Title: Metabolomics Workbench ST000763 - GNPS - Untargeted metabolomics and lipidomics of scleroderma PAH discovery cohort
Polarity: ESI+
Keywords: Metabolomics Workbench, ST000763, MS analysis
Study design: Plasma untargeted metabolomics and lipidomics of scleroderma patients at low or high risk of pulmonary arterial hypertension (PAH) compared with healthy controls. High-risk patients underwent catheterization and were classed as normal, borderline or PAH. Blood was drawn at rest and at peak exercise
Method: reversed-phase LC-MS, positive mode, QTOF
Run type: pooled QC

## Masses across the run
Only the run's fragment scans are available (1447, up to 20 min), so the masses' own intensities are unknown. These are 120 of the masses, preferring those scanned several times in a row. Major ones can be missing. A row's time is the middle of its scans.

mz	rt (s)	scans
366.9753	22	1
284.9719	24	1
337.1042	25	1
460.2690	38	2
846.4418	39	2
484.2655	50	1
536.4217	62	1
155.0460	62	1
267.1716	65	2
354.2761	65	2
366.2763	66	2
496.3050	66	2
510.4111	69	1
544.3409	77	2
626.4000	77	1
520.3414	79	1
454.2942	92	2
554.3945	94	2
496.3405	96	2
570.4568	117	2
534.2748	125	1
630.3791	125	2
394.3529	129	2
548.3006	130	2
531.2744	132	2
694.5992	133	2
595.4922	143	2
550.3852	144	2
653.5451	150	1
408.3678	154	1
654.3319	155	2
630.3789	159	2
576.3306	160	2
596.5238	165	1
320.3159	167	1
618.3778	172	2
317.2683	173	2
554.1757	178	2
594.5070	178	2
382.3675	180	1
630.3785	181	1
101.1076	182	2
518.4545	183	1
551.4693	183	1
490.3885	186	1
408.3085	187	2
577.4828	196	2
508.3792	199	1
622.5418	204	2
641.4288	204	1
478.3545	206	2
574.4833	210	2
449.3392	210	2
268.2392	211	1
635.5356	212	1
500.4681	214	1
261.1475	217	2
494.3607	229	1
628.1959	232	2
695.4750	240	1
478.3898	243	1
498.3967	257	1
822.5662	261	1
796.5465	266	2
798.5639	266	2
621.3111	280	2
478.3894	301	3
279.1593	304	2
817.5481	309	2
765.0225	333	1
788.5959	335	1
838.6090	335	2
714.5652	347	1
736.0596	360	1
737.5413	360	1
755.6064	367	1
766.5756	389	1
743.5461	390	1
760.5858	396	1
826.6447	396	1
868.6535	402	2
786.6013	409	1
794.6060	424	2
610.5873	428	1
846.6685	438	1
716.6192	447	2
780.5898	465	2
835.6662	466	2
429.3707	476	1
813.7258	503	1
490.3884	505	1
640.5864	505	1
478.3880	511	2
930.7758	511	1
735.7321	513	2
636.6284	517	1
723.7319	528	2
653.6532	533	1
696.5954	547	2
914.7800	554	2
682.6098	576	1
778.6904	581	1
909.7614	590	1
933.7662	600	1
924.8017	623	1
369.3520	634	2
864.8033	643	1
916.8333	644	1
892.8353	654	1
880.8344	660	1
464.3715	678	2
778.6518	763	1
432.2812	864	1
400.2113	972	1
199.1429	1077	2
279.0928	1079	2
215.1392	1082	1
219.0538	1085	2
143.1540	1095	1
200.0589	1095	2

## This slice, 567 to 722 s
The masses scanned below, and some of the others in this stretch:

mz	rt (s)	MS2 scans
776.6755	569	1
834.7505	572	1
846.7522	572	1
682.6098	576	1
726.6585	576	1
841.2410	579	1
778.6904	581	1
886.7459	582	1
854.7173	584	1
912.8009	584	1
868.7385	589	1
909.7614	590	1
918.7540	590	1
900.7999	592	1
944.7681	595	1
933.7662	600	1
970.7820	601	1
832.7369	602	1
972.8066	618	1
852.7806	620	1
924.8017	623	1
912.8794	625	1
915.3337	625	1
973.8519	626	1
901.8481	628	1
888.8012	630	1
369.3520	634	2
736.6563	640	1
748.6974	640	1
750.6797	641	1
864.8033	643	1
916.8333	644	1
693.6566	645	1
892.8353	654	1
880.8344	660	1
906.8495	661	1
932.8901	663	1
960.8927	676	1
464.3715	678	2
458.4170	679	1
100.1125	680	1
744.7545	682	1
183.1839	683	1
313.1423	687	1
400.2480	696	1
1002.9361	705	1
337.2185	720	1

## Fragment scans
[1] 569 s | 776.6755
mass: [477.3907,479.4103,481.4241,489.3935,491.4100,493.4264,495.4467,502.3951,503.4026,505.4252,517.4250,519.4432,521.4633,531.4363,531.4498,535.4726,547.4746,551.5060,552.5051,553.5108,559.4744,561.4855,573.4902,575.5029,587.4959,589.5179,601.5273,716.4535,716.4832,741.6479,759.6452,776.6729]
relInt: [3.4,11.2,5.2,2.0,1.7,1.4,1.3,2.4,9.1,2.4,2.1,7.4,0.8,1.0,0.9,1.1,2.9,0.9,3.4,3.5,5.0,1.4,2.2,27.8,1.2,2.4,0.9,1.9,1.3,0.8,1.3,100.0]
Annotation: Lipid: TG 45:3 (C48H86O6, [M+NH4]+).
Annotated peaks: 479.4103 = C30H55O4+; 481.4241 = C30H57O4+; 489.3935 = C31H53O4+; 491.4100 = C31H55O4+; 493.4264 = C31H57O4+; 505.4252 = C32H57O4+; 517.4250 = C33H57O4+; 519.4432 = C33H59O4+; 547.4746 = C35H63O4+; 559.4744 = C36H63O4+; 561.4855 = C36H65O4+; 573.4902 = C37H65O4+; 575.5029 = C37H67O4+; 589.5179 = C38H69O4+; 776.6729 = precursor

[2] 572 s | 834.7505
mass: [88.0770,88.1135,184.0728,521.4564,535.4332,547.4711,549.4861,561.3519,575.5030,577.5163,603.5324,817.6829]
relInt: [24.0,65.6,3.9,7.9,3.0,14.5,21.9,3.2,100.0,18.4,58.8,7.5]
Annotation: Ion formula C52H100NO6+; adduct and structure open.
Annotated peaks: 521.4564 = C33H61O4+; 547.4711 = C35H63O4+; 549.4861 = C35H65O4+; 575.5030 = C37H67O4+; 603.5324 = C39H71O4+

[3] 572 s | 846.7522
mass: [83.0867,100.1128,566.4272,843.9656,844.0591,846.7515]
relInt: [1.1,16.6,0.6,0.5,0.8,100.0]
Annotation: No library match. No formula scored well. Small ions: 100.1128 C6H14N+, 83.0867 C6H11+.

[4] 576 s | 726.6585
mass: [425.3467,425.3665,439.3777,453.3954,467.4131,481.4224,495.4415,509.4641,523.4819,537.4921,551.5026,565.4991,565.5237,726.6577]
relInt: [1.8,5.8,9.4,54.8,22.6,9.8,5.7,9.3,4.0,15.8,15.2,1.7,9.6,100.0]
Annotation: Lipid: TG 41:0 (C44H84O6, [M+NH4]+). Sum composition; the individual chains are not resolved.
Annotated peaks: 425.3665 = C26H49O4+; 439.3777 = C27H51O4+; 453.3954 = C28H53O4+; 467.4131 = C29H55O4+; 495.4415 = C31H59O4+; 537.4921 = C34H65O4+; 551.5026 = C35H67O4+; 565.5237 = C36H69O4+; 726.6577 = precursor

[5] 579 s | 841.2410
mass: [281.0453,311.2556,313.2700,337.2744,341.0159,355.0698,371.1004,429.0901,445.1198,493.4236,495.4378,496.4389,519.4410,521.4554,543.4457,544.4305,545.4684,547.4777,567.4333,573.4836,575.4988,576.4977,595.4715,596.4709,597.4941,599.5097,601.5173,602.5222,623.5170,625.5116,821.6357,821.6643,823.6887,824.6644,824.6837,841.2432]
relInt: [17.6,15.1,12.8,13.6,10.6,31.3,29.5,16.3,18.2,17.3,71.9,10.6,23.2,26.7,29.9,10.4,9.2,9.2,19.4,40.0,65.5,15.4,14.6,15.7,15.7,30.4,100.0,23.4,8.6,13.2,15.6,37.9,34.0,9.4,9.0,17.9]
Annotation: Reads as siloxane background ion. A better scan would help confirm this.

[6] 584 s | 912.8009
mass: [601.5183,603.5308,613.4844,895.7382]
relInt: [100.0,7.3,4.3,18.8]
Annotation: Ion C58H106NO6+, likely [M+NH4]+ of C58H102O6; structure open.
Annotated peaks: 601.5183 = C39H69O4+; 613.4844 = C39H65O5+

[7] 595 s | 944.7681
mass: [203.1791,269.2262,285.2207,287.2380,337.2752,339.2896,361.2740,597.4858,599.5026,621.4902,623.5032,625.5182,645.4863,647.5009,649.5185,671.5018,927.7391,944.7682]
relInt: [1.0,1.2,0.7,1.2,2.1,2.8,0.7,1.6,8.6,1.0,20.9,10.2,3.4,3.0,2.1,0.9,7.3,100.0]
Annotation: Ion formula C61H102NO6+; adduct and structure open.
Annotated peaks: 203.1791 = C15H23+; 269.2262 = C20H29+; 287.2380 = C20H31O+; 337.2752 = C21H37O3+; 339.2896 = C21H39O3+; 597.4858 = C39H65O4+; 599.5026 = C39H67O4+; 621.4902 = C41H65O4+; 623.5032 = C41H67O4+; 625.5182 = C41H69O4+; 645.4863 = C43H65O4+; 647.5009 = C43H67O4+; 649.5185 = C43H69O4+; 671.5018 = C45H67O4+; 944.7682 = precursor

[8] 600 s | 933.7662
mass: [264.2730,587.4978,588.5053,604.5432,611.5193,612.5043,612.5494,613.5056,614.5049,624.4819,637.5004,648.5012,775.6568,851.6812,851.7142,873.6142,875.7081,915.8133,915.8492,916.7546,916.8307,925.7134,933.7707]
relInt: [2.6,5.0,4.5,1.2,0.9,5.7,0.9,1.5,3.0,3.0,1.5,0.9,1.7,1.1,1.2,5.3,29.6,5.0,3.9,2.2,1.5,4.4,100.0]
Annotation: Best ion formula, uncertain: C59H101N2O6+. This ion alone may not settle the call.

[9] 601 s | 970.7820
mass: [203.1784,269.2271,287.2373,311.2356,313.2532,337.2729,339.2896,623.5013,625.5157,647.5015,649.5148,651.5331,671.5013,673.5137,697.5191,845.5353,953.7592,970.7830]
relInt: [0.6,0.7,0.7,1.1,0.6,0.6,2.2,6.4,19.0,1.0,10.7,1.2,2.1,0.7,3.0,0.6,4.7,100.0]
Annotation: Level 3: TG 60:11 | C63H100O6 | [M+NH4]+. Only the total of carbons and double bonds is known.
Annotated peaks: 339.2896 = C21H39O3+; 623.5013 = C41H67O4+; 647.5015 = C43H67O4+; 651.5331 = C43H71O4+; 671.5013 = C45H67O4+; 697.5191 = C47H69O4+; 953.7592 = C63H101O6+; 970.7830 = precursor

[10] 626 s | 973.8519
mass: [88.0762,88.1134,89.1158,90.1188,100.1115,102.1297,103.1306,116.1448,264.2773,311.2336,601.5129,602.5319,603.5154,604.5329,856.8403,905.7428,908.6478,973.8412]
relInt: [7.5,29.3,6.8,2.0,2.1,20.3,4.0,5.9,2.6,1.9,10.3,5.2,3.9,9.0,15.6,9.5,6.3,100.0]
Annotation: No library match. No formula scored well. Small ions: 100.1115 C6H14N+, 88.0762 C4H10NO+.

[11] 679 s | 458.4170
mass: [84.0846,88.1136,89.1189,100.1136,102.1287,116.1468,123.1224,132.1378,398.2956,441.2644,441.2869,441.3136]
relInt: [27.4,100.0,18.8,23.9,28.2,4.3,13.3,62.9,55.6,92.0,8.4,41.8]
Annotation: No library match. No formula scored well. Small ions: 132.1378 C7H18NO+, 102.1287 C6H16N+.

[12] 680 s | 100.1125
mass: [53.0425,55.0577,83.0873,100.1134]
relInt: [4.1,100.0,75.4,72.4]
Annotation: Ion formula C6H14N+; adduct and structure open.

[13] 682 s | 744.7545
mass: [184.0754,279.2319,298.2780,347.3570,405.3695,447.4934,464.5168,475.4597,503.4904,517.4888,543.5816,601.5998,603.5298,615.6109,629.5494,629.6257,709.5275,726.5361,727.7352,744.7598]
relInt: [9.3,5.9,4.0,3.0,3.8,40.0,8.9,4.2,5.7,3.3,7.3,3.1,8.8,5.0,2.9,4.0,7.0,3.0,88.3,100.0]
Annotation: Best ion formula, uncertain: C50H98NO2+. A better scan would help confirm this.
Possible structures for C50H94O2 [M+NH4]+ (probability): dotriacontyl (9Z,12Z,15Z)-octadeca-9,12,15-trienoate, CCC=CCC=CCC=CCCCCCCCC(=O)OCCCCCCCCCCCCCCCCCCCCCCCCCCCCCCCC, p=0.15; CCC=CCC=CCC=CCCCCCCCC(=O)OCCCCCCCCCCCCCCCCCCCCCCCCCCCCC(C)CC, p=0.04; CCC=CCC=CCC=CCCCCCCCC(=O)OCCCCCCCCCCCCCCCCCCCCCCCCCCCCCC(C)C, p=0.04; other, p=0.77
Annotated peaks: 279.2319 = C18H31O2+; 447.4934 = C32H63+; 615.6109 = C42H79O2+; 629.6257 = C43H81O2+; 727.7352 = C50H95O2+; 744.7598 = precursor

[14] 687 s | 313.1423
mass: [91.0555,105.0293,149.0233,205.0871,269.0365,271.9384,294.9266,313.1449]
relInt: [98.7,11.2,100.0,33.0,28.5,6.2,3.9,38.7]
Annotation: [M+H]+ of C19H20O4; probably Benzyl butyl phthalate, CCCCOC(=O)c1ccccc1C(=O)OCc1ccccc1 or a near isomer.
Possible structures for C19H20O4 [M+H]+ (probability): Benzyl butyl phthalate, CCCCOC(=O)c1ccccc1C(=O)OCc1ccccc1, p=0.44; other, p=0.56
Annotated peaks: 91.0555 = C7H7+; 149.0233 = C8H5O3+; 205.0871 = C12H13O3+; 313.1449 = precursor

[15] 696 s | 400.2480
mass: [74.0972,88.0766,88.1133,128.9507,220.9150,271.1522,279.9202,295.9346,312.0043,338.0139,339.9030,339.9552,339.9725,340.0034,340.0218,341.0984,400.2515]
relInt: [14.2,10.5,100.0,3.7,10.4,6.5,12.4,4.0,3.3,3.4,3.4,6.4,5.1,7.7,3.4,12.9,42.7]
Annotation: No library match. Candidate ion formulas, none certain: C24H34NO4+, score 0.08. Small ions: 88.1133 C5H14N+, 88.0766 C4H10NO+, 74.0972 C4H12N+.

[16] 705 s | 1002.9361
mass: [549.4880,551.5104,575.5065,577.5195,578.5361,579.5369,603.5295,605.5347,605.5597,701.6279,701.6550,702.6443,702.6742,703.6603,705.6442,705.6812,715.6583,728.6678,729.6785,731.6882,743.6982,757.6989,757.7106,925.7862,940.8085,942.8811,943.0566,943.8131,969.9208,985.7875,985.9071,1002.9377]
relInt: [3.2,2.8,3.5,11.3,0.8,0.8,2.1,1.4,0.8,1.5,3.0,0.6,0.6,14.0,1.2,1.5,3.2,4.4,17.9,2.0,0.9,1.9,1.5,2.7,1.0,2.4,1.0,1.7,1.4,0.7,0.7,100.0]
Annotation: Best ion formula, uncertain: C64H124NO6+.
Annotated peaks: 575.5065 = C37H67O4+; 577.5195 = C37H69O4+; 579.5369 = C37H71O4+; 703.6603 = C46H87O4+; 705.6442 = C45H85O5+; 705.6812 = C46H89O4+; 715.6583 = C47H87O4+; 728.6678 = C48H88O4+•; 729.6785 = C48H89O4+; 757.6989 = C49H91NO4+•; 757.7106 = C50H93O4+; 942.8811 = C61H116NO5+; 1002.9377 = precursor

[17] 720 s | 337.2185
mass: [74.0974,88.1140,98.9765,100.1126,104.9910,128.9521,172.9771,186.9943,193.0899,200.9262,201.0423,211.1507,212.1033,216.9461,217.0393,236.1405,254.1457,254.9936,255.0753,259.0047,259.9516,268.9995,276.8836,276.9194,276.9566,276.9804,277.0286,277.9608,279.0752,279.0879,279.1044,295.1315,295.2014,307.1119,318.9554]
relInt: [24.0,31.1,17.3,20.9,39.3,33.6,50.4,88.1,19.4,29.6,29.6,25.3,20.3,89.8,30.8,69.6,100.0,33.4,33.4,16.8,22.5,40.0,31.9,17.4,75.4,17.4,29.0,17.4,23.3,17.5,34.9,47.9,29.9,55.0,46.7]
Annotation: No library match. No formula scored well. Small ions: 100.1126 C6H14N+, 74.0974 C4H12N+.

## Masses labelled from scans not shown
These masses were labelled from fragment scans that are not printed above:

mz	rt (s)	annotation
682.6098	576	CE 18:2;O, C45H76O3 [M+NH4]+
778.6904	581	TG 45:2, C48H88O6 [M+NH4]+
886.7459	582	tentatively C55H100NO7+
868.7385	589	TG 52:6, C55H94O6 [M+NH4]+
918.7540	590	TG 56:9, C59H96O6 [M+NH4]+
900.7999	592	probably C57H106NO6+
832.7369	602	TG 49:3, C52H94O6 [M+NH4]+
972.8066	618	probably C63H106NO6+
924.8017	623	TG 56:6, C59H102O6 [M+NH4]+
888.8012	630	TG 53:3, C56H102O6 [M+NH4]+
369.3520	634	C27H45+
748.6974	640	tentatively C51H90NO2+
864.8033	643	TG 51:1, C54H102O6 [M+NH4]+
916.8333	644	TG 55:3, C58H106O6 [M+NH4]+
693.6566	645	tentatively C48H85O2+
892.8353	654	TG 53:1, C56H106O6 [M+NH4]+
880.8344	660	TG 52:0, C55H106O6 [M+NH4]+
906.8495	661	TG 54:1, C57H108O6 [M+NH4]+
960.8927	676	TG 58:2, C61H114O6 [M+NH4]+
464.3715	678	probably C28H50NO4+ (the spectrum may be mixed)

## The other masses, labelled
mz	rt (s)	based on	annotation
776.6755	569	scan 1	TG 45:3, C48H86O6 [M+NH4]+
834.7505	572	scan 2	C52H100NO6+
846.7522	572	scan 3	unassigned
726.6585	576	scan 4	TG 41:0, C44H84O6 [M+NH4]+
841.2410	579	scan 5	probably a siloxane background ion
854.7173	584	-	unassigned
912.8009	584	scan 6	probably C58H102O6 [M+NH4]+
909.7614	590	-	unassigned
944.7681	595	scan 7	C61H102NO6+
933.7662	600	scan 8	tentatively C59H101N2O6+
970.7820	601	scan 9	TG 60:11, C63H100O6 [M+NH4]+
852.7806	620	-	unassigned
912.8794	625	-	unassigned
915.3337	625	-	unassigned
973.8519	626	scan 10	unassigned
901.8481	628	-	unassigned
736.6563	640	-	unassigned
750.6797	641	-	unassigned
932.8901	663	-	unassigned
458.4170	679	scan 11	unassigned
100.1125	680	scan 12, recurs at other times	probably C6H14N+ (perhaps background, or a peak's tail)
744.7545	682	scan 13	tentatively C50H98NO2+
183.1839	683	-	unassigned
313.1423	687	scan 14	likely Benzyl butyl phthalate or an isomer, C19H20O4 [M+H]+, usually a lab contaminant
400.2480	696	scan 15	unassigned
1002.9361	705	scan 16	tentatively C64H124NO6+
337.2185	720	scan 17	unassigned